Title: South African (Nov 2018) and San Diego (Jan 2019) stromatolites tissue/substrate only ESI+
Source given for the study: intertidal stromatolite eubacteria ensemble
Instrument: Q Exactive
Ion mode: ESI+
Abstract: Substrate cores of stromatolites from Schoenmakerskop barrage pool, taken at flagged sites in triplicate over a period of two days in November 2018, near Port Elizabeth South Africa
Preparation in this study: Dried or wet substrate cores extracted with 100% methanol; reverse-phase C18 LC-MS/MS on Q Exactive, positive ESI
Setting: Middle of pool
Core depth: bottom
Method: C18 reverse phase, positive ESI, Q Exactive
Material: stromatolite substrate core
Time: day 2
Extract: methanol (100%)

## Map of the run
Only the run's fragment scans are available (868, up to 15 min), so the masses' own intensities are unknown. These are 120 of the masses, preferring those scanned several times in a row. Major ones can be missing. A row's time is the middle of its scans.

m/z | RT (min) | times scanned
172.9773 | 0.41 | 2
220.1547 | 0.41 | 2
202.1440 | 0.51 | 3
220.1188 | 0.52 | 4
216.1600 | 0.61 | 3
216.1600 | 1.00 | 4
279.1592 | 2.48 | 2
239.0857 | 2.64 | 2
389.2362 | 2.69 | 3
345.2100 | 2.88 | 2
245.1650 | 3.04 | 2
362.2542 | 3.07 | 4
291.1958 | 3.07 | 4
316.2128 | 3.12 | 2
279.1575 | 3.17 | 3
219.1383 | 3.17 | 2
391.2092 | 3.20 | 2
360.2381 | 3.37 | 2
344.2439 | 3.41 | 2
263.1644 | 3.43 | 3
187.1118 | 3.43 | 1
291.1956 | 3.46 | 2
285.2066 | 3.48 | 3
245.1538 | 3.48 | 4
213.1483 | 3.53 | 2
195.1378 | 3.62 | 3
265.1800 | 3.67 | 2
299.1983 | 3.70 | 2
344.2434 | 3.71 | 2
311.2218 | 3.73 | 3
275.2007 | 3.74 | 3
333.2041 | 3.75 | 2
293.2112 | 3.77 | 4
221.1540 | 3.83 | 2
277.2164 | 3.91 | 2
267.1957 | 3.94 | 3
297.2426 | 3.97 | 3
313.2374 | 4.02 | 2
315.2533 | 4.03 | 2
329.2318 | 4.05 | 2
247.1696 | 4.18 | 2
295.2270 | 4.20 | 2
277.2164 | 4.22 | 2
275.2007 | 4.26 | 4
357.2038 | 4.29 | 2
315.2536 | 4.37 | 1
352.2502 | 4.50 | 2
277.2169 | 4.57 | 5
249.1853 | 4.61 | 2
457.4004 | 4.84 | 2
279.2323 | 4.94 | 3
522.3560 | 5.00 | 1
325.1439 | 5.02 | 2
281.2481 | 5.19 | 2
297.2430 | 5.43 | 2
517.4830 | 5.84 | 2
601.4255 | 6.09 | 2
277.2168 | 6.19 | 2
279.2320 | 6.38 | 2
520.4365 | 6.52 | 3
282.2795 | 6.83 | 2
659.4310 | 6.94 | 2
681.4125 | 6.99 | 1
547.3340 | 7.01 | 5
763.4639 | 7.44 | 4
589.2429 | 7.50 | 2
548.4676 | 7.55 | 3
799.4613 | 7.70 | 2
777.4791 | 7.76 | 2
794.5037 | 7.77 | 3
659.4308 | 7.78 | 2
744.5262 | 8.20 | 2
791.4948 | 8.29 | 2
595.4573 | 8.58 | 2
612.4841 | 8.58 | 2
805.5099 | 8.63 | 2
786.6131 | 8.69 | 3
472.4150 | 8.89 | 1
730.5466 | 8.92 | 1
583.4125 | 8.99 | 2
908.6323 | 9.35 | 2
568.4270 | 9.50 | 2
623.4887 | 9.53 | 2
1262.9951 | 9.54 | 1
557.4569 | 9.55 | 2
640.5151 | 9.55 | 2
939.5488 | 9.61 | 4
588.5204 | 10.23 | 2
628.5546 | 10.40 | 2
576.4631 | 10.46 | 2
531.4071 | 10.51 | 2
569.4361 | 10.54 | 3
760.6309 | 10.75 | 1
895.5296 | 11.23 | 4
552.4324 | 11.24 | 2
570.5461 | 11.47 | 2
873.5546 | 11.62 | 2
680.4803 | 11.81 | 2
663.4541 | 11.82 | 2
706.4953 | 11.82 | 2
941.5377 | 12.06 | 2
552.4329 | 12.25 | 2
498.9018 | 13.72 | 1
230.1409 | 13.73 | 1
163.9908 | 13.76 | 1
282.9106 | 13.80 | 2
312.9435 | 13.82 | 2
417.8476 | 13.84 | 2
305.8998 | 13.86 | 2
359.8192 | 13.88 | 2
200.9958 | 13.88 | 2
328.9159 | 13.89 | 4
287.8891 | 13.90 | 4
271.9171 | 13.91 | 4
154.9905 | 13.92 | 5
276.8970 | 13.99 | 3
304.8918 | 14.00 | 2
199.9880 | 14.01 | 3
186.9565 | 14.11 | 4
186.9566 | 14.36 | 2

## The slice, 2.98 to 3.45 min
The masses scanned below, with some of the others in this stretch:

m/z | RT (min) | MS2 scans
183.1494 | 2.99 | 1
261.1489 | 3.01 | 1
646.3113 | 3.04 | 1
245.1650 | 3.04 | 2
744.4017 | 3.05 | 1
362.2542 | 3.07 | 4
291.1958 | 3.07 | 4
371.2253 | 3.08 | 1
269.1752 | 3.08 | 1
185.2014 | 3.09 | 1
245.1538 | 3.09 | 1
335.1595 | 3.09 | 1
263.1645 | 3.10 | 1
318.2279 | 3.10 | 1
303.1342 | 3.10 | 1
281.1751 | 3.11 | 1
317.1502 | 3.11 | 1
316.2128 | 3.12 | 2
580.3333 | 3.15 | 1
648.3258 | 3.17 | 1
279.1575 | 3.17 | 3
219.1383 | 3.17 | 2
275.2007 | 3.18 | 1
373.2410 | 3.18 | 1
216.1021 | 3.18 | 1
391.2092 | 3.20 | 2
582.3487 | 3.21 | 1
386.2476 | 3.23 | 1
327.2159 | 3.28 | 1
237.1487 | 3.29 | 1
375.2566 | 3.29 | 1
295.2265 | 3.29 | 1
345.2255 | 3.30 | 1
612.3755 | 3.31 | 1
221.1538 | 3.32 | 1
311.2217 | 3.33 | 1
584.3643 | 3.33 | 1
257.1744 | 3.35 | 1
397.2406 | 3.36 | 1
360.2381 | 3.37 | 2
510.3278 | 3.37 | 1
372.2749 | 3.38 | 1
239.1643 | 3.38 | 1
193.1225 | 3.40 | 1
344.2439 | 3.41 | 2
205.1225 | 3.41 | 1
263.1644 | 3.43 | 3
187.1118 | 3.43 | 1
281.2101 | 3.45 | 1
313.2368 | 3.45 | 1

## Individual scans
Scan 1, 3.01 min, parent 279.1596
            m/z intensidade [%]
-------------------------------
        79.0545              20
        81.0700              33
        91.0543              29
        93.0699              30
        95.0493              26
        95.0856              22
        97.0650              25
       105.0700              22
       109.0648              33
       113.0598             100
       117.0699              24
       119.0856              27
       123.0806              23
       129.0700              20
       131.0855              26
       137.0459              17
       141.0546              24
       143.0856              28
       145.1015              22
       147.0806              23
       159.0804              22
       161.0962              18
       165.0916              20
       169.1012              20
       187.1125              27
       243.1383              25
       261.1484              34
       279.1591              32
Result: Ion formula C16H23O4+; adduct and structure open. Confidence 1.00.
Peak formulas, by exact mass:
79.0545 C6H7+
81.0700 C6H9+
91.0543 C7H7+
93.0699 C7H9+
95.0493 C6H7O+
95.0856 C7H11+
97.0650 C6H9O+
105.0700 C8H9+
109.0648 C7H9O+
113.0598 C6H9O2+
117.0699 C9H9+
119.0856 C9H11+
123.0806 C8H11O+
129.0700 C10H9+
131.0855 C10H11+
141.0546 C7H9O3+
143.0856 C11H11+
145.1015 C11H13+
147.0806 C10H11O+
159.0804 C11H11O+
161.0962 C11H13O+
165.0916 C10H13O2+
169.1012 C13H13+
187.1125 C13H15O+ loss of C3H8O3
243.1383 C16H19O2+ loss of 2 H2O
261.1484 C16H21O3+ loss of H2O
279.1591 precursor

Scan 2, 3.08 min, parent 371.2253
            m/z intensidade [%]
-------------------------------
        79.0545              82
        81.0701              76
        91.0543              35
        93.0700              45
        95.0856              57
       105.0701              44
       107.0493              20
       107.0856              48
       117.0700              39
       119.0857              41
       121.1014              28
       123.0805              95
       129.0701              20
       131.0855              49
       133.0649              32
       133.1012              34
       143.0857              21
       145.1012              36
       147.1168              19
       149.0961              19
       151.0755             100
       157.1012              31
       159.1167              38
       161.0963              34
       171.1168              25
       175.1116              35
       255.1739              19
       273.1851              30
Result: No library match. Tentative formulas, best first: C20H35O4S+, score 0.54. The first would be C20H34O4S as [M+H]+. Under C20H35O4S+: fragment formulas: 273.1851 C18H25O2+, 255.1739 C18H23O+, 175.1116 C12H15O+, 171.1168 C13H15+, 161.0963 C11H13O+, 159.1167 C12H15+, 157.1012 C12H13+, 151.0755 C9H11O2+, 149.0961 C10H13O+, 147.1168 C11H15+, 145.1012 C11H13+, 143.0857 C11H11+, 133.1012 C10H13+, 133.0649 C9H9O+, 131.0855 C10H11+, 129.0701 C10H9+, 123.0805 C8H11O+, 121.1014 C9H13+, 119.0857 C9H11+, 117.0700 C9H9+, 107.0856 C8H11+, 107.0493 C7H7O+, 105.0701 C8H9+, 95.0856 C7H11+, 93.0700 C7H9+, 91.0543 C7H7+, 81.0701 C6H9+, 79.0545 C6H7+.

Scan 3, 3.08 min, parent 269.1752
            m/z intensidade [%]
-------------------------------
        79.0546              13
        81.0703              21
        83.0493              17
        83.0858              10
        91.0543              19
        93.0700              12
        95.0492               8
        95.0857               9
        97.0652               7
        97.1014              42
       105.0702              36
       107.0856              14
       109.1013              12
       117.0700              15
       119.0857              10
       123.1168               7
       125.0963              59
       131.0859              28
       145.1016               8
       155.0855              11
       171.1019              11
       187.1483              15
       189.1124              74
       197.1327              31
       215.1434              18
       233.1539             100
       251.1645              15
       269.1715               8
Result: Ion formula C15H25O4+; adduct and structure open. Confidence 1.00.
Candidates for C15H24O4 [M+H]+, with the chance of each:
C#CCCCCOC(=O)CCCCCCCC(=O)O (in silico), p=10%
none of these, p=90%
Peak formulas, by exact mass:
79.0546 C6H7+
81.0703 C6H9+
83.0493 C5H7O+
83.0858 C6H11+
91.0543 C7H7+
93.0700 C7H9+
95.0492 C6H7O+
95.0857 C7H11+
97.0652 C6H9O+
97.1014 C7H13+
105.0702 C8H9+
107.0856 C8H11+
109.1013 C8H13+
117.0700 C9H9+
119.0857 C9H11+
123.1168 C9H15+
125.0963 C8H13O+
131.0859 C10H11+
145.1016 C11H13+
155.0855 C12H11+
171.1019 C9H15O3+ loss of C6H10O
187.1483 C14H19+
189.1124 C9H17O4+ loss of C6H8
197.1327 C15H17+
215.1434 C15H19O+ loss of 3 H2O
233.1539 C15H21O2+ loss of 2 H2O
251.1645 C15H23O3+ loss of H2O

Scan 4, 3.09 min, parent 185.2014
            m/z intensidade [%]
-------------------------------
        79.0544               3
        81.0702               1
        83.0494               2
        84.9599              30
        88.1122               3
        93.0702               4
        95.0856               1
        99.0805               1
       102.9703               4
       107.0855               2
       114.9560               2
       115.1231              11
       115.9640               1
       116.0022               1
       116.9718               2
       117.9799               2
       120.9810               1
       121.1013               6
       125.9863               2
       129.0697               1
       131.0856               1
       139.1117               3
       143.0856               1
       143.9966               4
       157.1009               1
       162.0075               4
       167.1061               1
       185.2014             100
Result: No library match. No confident formula. Fragments with one fitting formula: 115.1231 C6H15N2+, 88.1122 C5H14N+.

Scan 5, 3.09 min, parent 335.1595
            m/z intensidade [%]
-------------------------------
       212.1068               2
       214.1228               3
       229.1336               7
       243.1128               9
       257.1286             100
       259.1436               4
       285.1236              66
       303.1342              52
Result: Ion C17H23N2O5+, likely [M+H]+ of C17H22N2O5; structure open. Confidence 0.93.
Peak formulas, by exact mass:
229.1336 C14H17N2O+
243.1128 C14H15N2O2+ loss of C3H8O3
257.1286 C15H17N2O2+ loss of C2H6O3
259.1436 C15H19N2O2+ loss of C2H4O3
285.1236 C16H17N2O3+
303.1342 C16H19N2O4+ loss of CH4O

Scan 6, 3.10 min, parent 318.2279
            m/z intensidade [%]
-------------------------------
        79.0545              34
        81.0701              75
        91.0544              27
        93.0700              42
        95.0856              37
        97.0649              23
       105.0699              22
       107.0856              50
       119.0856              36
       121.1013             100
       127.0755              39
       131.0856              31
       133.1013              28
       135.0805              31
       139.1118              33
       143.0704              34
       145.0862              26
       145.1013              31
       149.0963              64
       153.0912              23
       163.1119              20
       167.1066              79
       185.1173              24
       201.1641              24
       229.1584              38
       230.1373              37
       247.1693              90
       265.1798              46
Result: Ion C16H32NO5+, likely [M+NH4]+ of C16H28O5; structure open. Confidence 0.95.
Peak formulas, by exact mass:
79.0545 C6H7+
81.0701 C6H9+
91.0544 C7H7+
93.0700 C7H9+
95.0856 C7H11+
97.0649 C6H9O+
105.0699 C8H9+
107.0856 C8H11+
119.0856 C9H11+
121.1013 C9H13+
127.0755 C7H11O2+
131.0856 C10H11+
133.1013 C10H13+
135.0805 C9H11O+
139.1118 C9H15O+
143.0704 C7H11O3+
145.0862 C7H13O3+
145.1013 C11H13+
149.0963 C10H13O+
153.0912 C9H13O2+
163.1119 C11H15O+
167.1066 C10H15O2+
185.1173 C10H17O3+
201.1641 C15H21+
229.1584 C16H21O+
247.1693 C16H23O2+
265.1798 C16H25O3+ loss of 2 H2O + NH3

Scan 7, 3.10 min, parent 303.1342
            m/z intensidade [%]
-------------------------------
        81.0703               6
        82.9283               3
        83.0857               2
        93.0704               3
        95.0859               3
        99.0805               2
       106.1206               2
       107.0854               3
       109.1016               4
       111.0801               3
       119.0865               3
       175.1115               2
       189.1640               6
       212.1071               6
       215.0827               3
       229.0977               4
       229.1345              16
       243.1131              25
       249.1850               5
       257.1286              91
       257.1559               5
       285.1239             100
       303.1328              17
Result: Ion formula C16H19N2O4+; adduct and structure open. Confidence 1.00.
Peak formulas, by exact mass:
81.0703 C6H9+
212.1071 C14H14NO+ loss of C2H5NO3
229.0977 C13H13N2O2+ loss of C3H6O2
229.1345 C14H17N2O+ loss of C2H2O3
243.1131 C14H15N2O2+ loss of C2H4O2
257.1286 C15H17N2O2+ loss of CH2O2
285.1239 C16H17N2O3+ loss of H2O
303.1328 precursor

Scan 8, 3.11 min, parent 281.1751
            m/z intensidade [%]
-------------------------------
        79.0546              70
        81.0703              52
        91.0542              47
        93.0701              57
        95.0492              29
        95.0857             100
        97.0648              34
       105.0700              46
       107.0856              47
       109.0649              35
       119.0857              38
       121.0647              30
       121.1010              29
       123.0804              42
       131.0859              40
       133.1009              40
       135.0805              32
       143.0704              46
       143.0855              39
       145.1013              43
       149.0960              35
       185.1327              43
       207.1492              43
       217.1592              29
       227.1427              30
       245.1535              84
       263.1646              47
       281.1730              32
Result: Ion formula C16H25O4+; adduct and structure open. Confidence 1.00.
Peak formulas, by exact mass:
79.0546 C6H7+
81.0703 C6H9+
91.0542 C7H7+
93.0701 C7H9+
95.0492 C6H7O+
95.0857 C7H11+
97.0648 C6H9O+
105.0700 C8H9+
107.0856 C8H11+
109.0649 C7H9O+
119.0857 C9H11+
121.0647 C8H9O+
121.1010 C9H13+
123.0804 C8H11O+
131.0859 C10H11+
133.1009 C10H13+
135.0805 C9H11O+
143.0704 C7H11O3+
143.0855 C11H11+
145.1013 C11H13+
149.0960 C10H13O+
185.1327 C14H17+
217.1592 C15H21O+ loss of CH2O2 + H2O
227.1427 C16H19O+ loss of 3 H2O
245.1535 C16H21O2+ loss of 2 H2O
263.1646 C16H23O3+ loss of H2O
281.1730 precursor

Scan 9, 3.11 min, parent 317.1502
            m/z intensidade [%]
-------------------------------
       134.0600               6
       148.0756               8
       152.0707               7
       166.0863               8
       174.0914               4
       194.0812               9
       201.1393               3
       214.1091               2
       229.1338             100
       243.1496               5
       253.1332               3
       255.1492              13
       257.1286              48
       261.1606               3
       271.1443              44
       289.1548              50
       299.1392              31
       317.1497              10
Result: Ion C17H21N2O4+, likely [M+H]+ of C17H20N2O4; structure open. Confidence 0.86.
Candidates for C17H20N2O4 [M+H]+, with the chance of each:
CCC1=C(C)C(=O)NC1=Cc1[nH]c(C=O)c(CCC(=O)O)c1C (in silico), p=11%
CCC1=C(C)C(=Cc2[nH]c(C=O)c(CCC(=O)O)c2C)NC1=O (in silico), p=5%
none of these, p=84%
Peak formulas, by exact mass:
134.0600 C8H8NO+
148.0756 C9H10NO+
152.0707 C8H10NO2+
166.0863 C9H12NO2+
194.0812 C10H12NO3+
229.1338 C14H17N2O+ loss of C3H4O3
243.1496 C15H19N2O+ loss of C2H2O3
255.1492 C16H19N2O+ loss of CH2O3
257.1286 C15H17N2O2+ loss of C2H4O2
271.1443 C16H19N2O2+ loss of CH2O2
289.1548 C16H21N2O3+ loss of CO
299.1392 C17H19N2O3+ loss of H2O
317.1497 precursor

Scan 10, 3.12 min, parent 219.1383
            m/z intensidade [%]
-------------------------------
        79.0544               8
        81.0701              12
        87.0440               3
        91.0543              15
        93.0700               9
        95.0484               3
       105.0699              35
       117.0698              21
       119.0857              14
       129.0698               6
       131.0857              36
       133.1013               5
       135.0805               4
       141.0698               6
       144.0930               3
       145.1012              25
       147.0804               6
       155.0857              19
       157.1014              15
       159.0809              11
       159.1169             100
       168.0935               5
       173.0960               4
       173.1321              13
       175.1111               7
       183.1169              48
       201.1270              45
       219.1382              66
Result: Ion formula C14H19O2+; adduct and structure open. Confidence 1.00.
Peak formulas, by exact mass:
79.0544 C6H7+
81.0701 C6H9+
91.0543 C7H7+
93.0700 C7H9+
105.0699 C8H9+
117.0698 C9H9+
119.0857 C9H11+
129.0698 C10H9+ loss of C4H10O2
131.0857 C10H11+ loss of C4H8O2
133.1013 C10H13+ loss of C4H6O2
141.0698 C11H9+
145.1012 C11H13+ loss of C3H6O2
147.0804 C10H11O+ loss of C4H8O
155.0857 C12H11+
157.1014 C12H13+ loss of C2H6O2
159.0809 C11H11O+ loss of C3H8O
159.1169 C12H15+ loss of C2H4O2
173.1321 C13H17+ loss of CH2O2
175.1111 C12H15O+ loss of C2H4O
183.1169 C14H15+ loss of 2 H2O
201.1270 C14H17O+ loss of H2O
219.1382 precursor

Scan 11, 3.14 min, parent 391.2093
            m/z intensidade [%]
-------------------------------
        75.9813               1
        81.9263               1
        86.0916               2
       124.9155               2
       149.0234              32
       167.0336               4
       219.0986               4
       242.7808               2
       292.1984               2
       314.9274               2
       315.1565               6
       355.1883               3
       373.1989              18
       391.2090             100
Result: Ion C20H32NaO6+, likely [M+Na]+ of C20H32O6; structure open. Confidence 0.94.
Peak formulas, by exact mass:
149.0234 C8H5O3+
167.0336 C8H7O4+
219.0986 C11H16NaO3+
315.1565 C17H24NaO4+ loss of C3H8O2
373.1989 C20H30NaO5+ loss of H2O
391.2090 precursor

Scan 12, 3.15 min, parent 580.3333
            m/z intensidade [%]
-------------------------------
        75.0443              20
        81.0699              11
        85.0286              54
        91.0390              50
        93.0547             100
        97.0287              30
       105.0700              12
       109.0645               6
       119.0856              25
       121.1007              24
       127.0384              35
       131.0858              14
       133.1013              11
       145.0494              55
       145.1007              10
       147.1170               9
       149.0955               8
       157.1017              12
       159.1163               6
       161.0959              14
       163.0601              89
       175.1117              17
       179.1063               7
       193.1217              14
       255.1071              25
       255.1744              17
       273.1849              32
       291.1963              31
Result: Ion C27H50NO12+, likely [M+NH4]+ of C27H46O12; structure open. Confidence 0.99.
Peak formulas, by exact mass:
75.0443 C3H7O2+
81.0699 C6H9+
85.0286 C4H5O2+
91.0390 C3H7O3+
93.0547 C3H9O3+
97.0287 C5H5O2+
105.0700 C8H9+
109.0645 C7H9O+
119.0856 C9H11+
121.1007 C9H13+
127.0384 C6H7O3+
131.0858 C10H11+
133.1013 C10H13+
145.0494 C6H9O4+
145.1007 C11H13+
147.1170 C11H15+
149.0955 C10H13O+
157.1017 C12H13+
159.1163 C12H15+
161.0959 C11H13O+
163.0601 C6H11O5+
175.1117 C12H15O+
179.1063 C11H15O2+
193.1217 C12H17O2+
255.1071 C9H19O8+
255.1744 C18H23O+
273.1849 C18H25O2+
291.1963 C18H27O3+

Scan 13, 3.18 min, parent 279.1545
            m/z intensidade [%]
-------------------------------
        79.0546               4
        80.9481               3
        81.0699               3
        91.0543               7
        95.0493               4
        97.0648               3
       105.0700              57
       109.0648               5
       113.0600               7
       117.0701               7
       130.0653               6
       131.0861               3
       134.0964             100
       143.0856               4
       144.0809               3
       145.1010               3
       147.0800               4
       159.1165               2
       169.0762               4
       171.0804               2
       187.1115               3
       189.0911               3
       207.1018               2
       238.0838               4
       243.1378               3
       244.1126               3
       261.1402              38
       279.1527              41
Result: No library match. No confident formula. Fragments with one fitting formula: 134.0964 C9H12N+, 130.0653 C9H8N+, 117.0701 C9H9+, 113.0600 C6H9O2+, 109.0648 C7H9O+, 105.0700 C8H9+, 91.0543 C7H7+.

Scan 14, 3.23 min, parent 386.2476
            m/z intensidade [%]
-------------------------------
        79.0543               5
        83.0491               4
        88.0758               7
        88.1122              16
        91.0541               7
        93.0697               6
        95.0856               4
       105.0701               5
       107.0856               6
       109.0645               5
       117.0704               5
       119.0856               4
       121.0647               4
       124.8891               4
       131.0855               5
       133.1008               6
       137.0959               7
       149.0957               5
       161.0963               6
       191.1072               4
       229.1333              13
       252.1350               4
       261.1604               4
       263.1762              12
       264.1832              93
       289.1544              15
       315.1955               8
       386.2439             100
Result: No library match. Tentative formulas, best first: C19H36N3O3S+, score 0.36. Fragments with one fitting formula: 137.0959 C9H13O+, 133.1008 C10H13+, 117.0704 C9H9+, 107.0856 C8H11+, 105.0701 C8H9+, 93.0697 C7H9+, 91.0541 C7H7+, 88.1122 C5H14N+, 88.0758 C4H10NO+.

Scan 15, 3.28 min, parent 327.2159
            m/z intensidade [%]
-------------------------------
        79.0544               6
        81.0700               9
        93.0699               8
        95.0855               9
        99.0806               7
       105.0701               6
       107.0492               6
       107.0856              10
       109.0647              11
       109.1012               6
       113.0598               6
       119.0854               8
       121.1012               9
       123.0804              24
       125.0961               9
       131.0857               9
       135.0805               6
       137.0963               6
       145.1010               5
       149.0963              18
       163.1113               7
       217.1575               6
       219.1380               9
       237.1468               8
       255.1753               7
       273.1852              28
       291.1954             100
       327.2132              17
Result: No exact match. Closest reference: FA 18:2;O3 ([M+H-H2O]+ 311.2217), shifted by +15.9949 (+O). Ion formula C18H31O5+. The formula is firmer than the structure.
Peak formulas, by exact mass:
79.0544 C6H7+
81.0700 C6H9+
93.0699 C7H9+
95.0855 C7H11+
99.0806 C6H11O+
105.0701 C8H9+
107.0492 C7H7O+
107.0856 C8H11+
109.0647 C7H9O+
109.1012 C8H13+
113.0598 C6H9O2+
119.0854 C9H11+
121.1012 C9H13+
123.0804 C8H11O+
125.0961 C8H13O+
131.0857 C10H11+
135.0805 C9H11O+
137.0963 C9H13O+
145.1010 C11H13+
149.0963 C10H13O+
163.1113 C11H15O+
255.1753 C18H23O+
273.1852 C18H25O2+ loss of 3 H2O
291.1954 C18H27O3+ loss of 2 H2O
327.2132 precursor

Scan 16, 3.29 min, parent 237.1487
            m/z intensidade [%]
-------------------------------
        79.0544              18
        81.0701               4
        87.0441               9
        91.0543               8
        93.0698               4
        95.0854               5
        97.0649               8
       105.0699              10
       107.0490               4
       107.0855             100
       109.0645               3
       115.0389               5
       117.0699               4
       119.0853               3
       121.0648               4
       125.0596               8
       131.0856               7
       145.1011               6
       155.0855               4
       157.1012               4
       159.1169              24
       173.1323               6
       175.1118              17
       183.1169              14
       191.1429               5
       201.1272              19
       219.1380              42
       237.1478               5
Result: Ion formula C14H21O3+; adduct and structure open. Confidence 1.00.
Peak formulas, by exact mass:
79.0544 C6H7+
81.0701 C6H9+
87.0441 C4H7O2+
91.0543 C7H7+
95.0854 C7H11+
97.0649 C6H9O+
105.0699 C8H9+
107.0490 C7H7O+
107.0855 C8H11+
115.0389 C5H7O3+
117.0699 C9H9+
121.0648 C8H9O+
125.0596 C7H9O2+
131.0856 C10H11+
145.1011 C11H13+ loss of C3H8O3
155.0855 C12H11+
157.1012 C12H13+
159.1169 C12H15+ loss of C2H6O3
173.1323 C13H17+ loss of CH2O2 + H2O
175.1118 C12H15O+ loss of C2H6O2
183.1169 C14H15+ loss of 3 H2O
191.1429 C13H19O+ loss of CH2O2
201.1272 C14H17O+ loss of 2 H2O
219.1380 C14H19O2+ loss of H2O
237.1478 precursor

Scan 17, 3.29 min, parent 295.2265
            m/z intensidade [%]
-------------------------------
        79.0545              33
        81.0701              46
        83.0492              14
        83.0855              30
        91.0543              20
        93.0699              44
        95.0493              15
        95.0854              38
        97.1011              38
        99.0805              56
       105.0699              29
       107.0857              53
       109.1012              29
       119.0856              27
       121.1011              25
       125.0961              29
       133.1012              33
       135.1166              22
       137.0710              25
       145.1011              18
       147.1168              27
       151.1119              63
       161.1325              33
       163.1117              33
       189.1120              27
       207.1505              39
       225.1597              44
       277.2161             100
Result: Ion formula C18H31O3+; adduct and structure open. Confidence 1.00.
Peak formulas, by exact mass:
79.0545 C6H7+
81.0701 C6H9+
83.0492 C5H7O+
83.0855 C6H11+
91.0543 C7H7+
93.0699 C7H9+
95.0493 C6H7O+
95.0854 C7H11+
97.1011 C7H13+
99.0805 C6H11O+
105.0699 C8H9+
107.0857 C8H11+
109.1012 C8H13+
119.0856 C9H11+
121.1011 C9H13+
125.0961 C8H13O+
133.1012 C10H13+
135.1166 C10H15+
145.1011 C11H13+
147.1168 C11H15+
151.1119 C10H15O+
161.1325 C12H17+
163.1117 C11H15O+
277.2161 C18H29O2+ loss of H2O

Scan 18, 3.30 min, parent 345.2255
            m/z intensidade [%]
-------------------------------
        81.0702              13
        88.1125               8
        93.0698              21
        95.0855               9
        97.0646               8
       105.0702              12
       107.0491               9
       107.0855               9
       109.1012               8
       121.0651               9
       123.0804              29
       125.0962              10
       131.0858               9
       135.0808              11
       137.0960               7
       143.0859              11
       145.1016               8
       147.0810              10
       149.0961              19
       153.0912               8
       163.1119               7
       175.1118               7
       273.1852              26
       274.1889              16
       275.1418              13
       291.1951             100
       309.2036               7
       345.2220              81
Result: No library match. No confident formula. Fragments with one fitting formula: 163.1119 C11H15O+, 149.0961 C10H13O+, 145.1016 C11H13+, 143.0859 C11H11+, 137.0960 C9H13O+, 135.0808 C9H11O+, 131.0858 C10H11+, 125.0962 C8H13O+, 123.0804 C8H11O+, 121.0651 C8H9O+, 109.1012 C8H13+, 107.0855 C8H11+, 107.0491 C7H7O+, 105.0702 C8H9+, 97.0646 C6H9O+, 95.0855 C7H11+, 93.0698 C7H9+, 88.1125 C5H14N+, 81.0702 C6H9+.

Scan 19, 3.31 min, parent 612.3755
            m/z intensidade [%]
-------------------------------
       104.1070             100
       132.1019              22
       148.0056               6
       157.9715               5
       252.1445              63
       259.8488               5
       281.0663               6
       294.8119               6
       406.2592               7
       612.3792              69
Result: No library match. Tentative formulas, best first: C32H54NO10+, score 0.73. Under C32H54NO10+: assigned ions: 406.2592 C23H36NO5+, 281.0663 C13H13O7+, 252.1445 C10H22NO6+, 157.9715 C4NO6+.

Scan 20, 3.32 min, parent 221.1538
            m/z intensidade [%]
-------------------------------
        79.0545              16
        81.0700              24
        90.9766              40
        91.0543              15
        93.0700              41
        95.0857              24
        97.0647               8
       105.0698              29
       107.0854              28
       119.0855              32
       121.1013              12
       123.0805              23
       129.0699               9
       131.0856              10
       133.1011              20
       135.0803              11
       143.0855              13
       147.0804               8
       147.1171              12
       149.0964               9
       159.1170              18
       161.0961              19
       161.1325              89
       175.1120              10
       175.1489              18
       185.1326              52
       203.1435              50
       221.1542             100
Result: Ion formula C14H21O2+; adduct and structure open. Confidence 1.00.
Peak formulas, by exact mass:
79.0545 C6H7+
81.0700 C6H9+
91.0543 C7H7+
93.0700 C7H9+
95.0857 C7H11+
97.0647 C6H9O+
105.0698 C8H9+
107.0854 C8H11+
119.0855 C9H11+
121.1013 C9H13+
123.0805 C8H11O+ loss of C6H10O
131.0856 C10H11+ loss of C4H10O2
133.1011 C10H13+ loss of C4H8O2
135.0803 C9H11O+ loss of C5H10O
143.0855 C11H11+
147.0804 C10H11O+ loss of C4H10O
147.1171 C11H15+ loss of C3H6O2
149.0964 C10H13O+ loss of C4H8O
159.1170 C12H15+ loss of C2H6O2
161.0961 C11H13O+ loss of C3H8O
161.1325 C12H17+ loss of C2H4O2
175.1120 C12H15O+ loss of C2H6O
175.1489 C13H19+ loss of CH2O2
185.1326 C14H17+ loss of 2 H2O
203.1435 C14H19O+ loss of H2O
221.1542 precursor

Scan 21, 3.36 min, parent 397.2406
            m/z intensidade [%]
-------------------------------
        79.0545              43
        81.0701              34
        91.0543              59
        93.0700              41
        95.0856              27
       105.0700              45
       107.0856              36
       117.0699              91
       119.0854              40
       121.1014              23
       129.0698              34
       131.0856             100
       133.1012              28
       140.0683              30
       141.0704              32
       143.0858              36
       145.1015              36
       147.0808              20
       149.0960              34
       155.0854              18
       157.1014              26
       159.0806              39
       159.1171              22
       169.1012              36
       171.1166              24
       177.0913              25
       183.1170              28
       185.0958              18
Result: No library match. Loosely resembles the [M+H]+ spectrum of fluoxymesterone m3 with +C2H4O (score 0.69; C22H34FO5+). Tentative formulas, best first: C22H37O4S+, score 0.83. Under C22H37O4S+: peaks explained: 185.0958 C13H13O+, 183.1170 C14H15+, 177.0913 C11H13O2+, 171.1166 C13H15+, 169.1012 C13H13+, 159.1171 C12H15+, 159.0806 C11H11O+, 157.1014 C12H13+, 155.0854 C12H11+, 149.0960 C10H13O+, 147.0808 C10H11O+, 145.1015 C11H13+, 143.0858 C11H11+, 141.0704 C11H9+, 133.1012 C10H13+, 131.0856 C10H11+, 129.0698 C10H9+, 121.1014 C9H13+, 119.0854 C9H11+, 117.0699 C9H9+, 107.0856 C8H11+, 105.0700 C8H9+, 95.0856 C7H11+, 93.0700 C7H9+, 91.0543 C7H7+, 81.0701 C6H9+, 79.0545 C6H7+.

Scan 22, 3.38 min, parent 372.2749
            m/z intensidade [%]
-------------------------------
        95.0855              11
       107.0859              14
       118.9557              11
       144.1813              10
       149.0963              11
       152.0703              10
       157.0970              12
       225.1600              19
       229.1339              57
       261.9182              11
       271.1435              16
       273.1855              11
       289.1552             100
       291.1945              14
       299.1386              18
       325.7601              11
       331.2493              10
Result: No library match. No confident formula. Fragments with one fitting formula: 157.0970 C7H13N2O2+, 149.0963 C10H13O+, 107.0859 C8H11+, 95.0855 C7H11+.

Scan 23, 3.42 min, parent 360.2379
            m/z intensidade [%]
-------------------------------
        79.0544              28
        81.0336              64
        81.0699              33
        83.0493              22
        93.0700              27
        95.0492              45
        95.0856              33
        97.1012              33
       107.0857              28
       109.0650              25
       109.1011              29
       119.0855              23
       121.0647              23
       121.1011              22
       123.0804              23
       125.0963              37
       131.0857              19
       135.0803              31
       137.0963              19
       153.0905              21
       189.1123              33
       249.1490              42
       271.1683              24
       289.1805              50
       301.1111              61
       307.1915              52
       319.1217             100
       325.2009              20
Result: Ion C18H34NO6+, likely [M+NH4]+ of C18H30O6; structure open. Confidence 0.96.
Peak formulas, by exact mass:
79.0544 C6H7+
81.0336 C5H5O+
81.0699 C6H9+
83.0493 C5H7O+
93.0700 C7H9+
95.0492 C6H7O+
95.0856 C7H11+
97.1012 C7H13+
107.0857 C8H11+
109.0650 C7H9O+
109.1011 C8H13+
119.0855 C9H11+
121.0647 C8H9O+
121.1011 C9H13+
123.0804 C8H11O+
125.0963 C8H13O+
131.0857 C10H11+
135.0803 C9H11O+
137.0963 C9H13O+
153.0905 C9H13O2+
189.1123 C9H17O4+
249.1490 C15H21O3+
289.1805 C18H25O3+
307.1915 C18H27O4+ loss of 2 H2O + NH3
325.2009 C18H29O5+ loss of H2O + NH3

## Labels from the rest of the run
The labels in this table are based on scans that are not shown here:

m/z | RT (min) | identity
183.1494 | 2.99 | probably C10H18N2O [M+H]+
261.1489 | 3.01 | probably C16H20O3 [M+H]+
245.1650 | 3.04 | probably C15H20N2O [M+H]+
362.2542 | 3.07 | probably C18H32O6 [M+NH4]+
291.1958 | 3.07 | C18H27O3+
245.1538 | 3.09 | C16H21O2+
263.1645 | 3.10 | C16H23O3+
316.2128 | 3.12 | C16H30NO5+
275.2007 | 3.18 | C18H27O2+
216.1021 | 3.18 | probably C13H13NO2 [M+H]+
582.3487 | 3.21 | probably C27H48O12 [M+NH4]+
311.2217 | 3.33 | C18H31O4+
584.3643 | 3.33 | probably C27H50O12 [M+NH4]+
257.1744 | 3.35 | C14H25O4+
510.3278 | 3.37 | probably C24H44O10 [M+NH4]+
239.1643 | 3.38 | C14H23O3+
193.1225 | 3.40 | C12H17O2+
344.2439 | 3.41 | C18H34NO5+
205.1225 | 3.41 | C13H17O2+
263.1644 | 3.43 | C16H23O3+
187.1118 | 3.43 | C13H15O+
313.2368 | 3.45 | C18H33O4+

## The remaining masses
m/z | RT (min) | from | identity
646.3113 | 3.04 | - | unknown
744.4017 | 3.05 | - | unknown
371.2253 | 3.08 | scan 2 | unknown
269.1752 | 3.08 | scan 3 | C15H25O4+
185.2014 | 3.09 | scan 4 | unknown
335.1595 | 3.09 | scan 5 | probably C17H22N2O5 [M+H]+
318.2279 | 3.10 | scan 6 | probably C16H28O5 [M+NH4]+
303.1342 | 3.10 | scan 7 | C16H19N2O4+
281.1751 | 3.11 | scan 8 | C16H25O4+
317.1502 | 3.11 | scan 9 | probably C17H20N2O4 [M+H]+
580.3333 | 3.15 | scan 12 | probably C27H46O12 [M+NH4]+
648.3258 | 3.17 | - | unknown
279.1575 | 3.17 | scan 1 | C16H23O4+
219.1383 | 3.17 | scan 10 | C14H19O2+
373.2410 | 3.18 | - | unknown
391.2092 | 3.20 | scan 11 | probably C20H32O6 [M+Na]+
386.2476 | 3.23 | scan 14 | unknown
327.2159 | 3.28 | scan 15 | C18H31O5+
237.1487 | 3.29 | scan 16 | C14H21O3+
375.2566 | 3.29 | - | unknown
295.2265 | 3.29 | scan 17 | C18H31O3+
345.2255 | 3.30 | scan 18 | unknown
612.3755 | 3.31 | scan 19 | unknown
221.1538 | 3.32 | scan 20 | C14H21O2+
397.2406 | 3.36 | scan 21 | unknown
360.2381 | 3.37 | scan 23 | probably C18H30O6 [M+NH4]+
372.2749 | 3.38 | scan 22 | unknown
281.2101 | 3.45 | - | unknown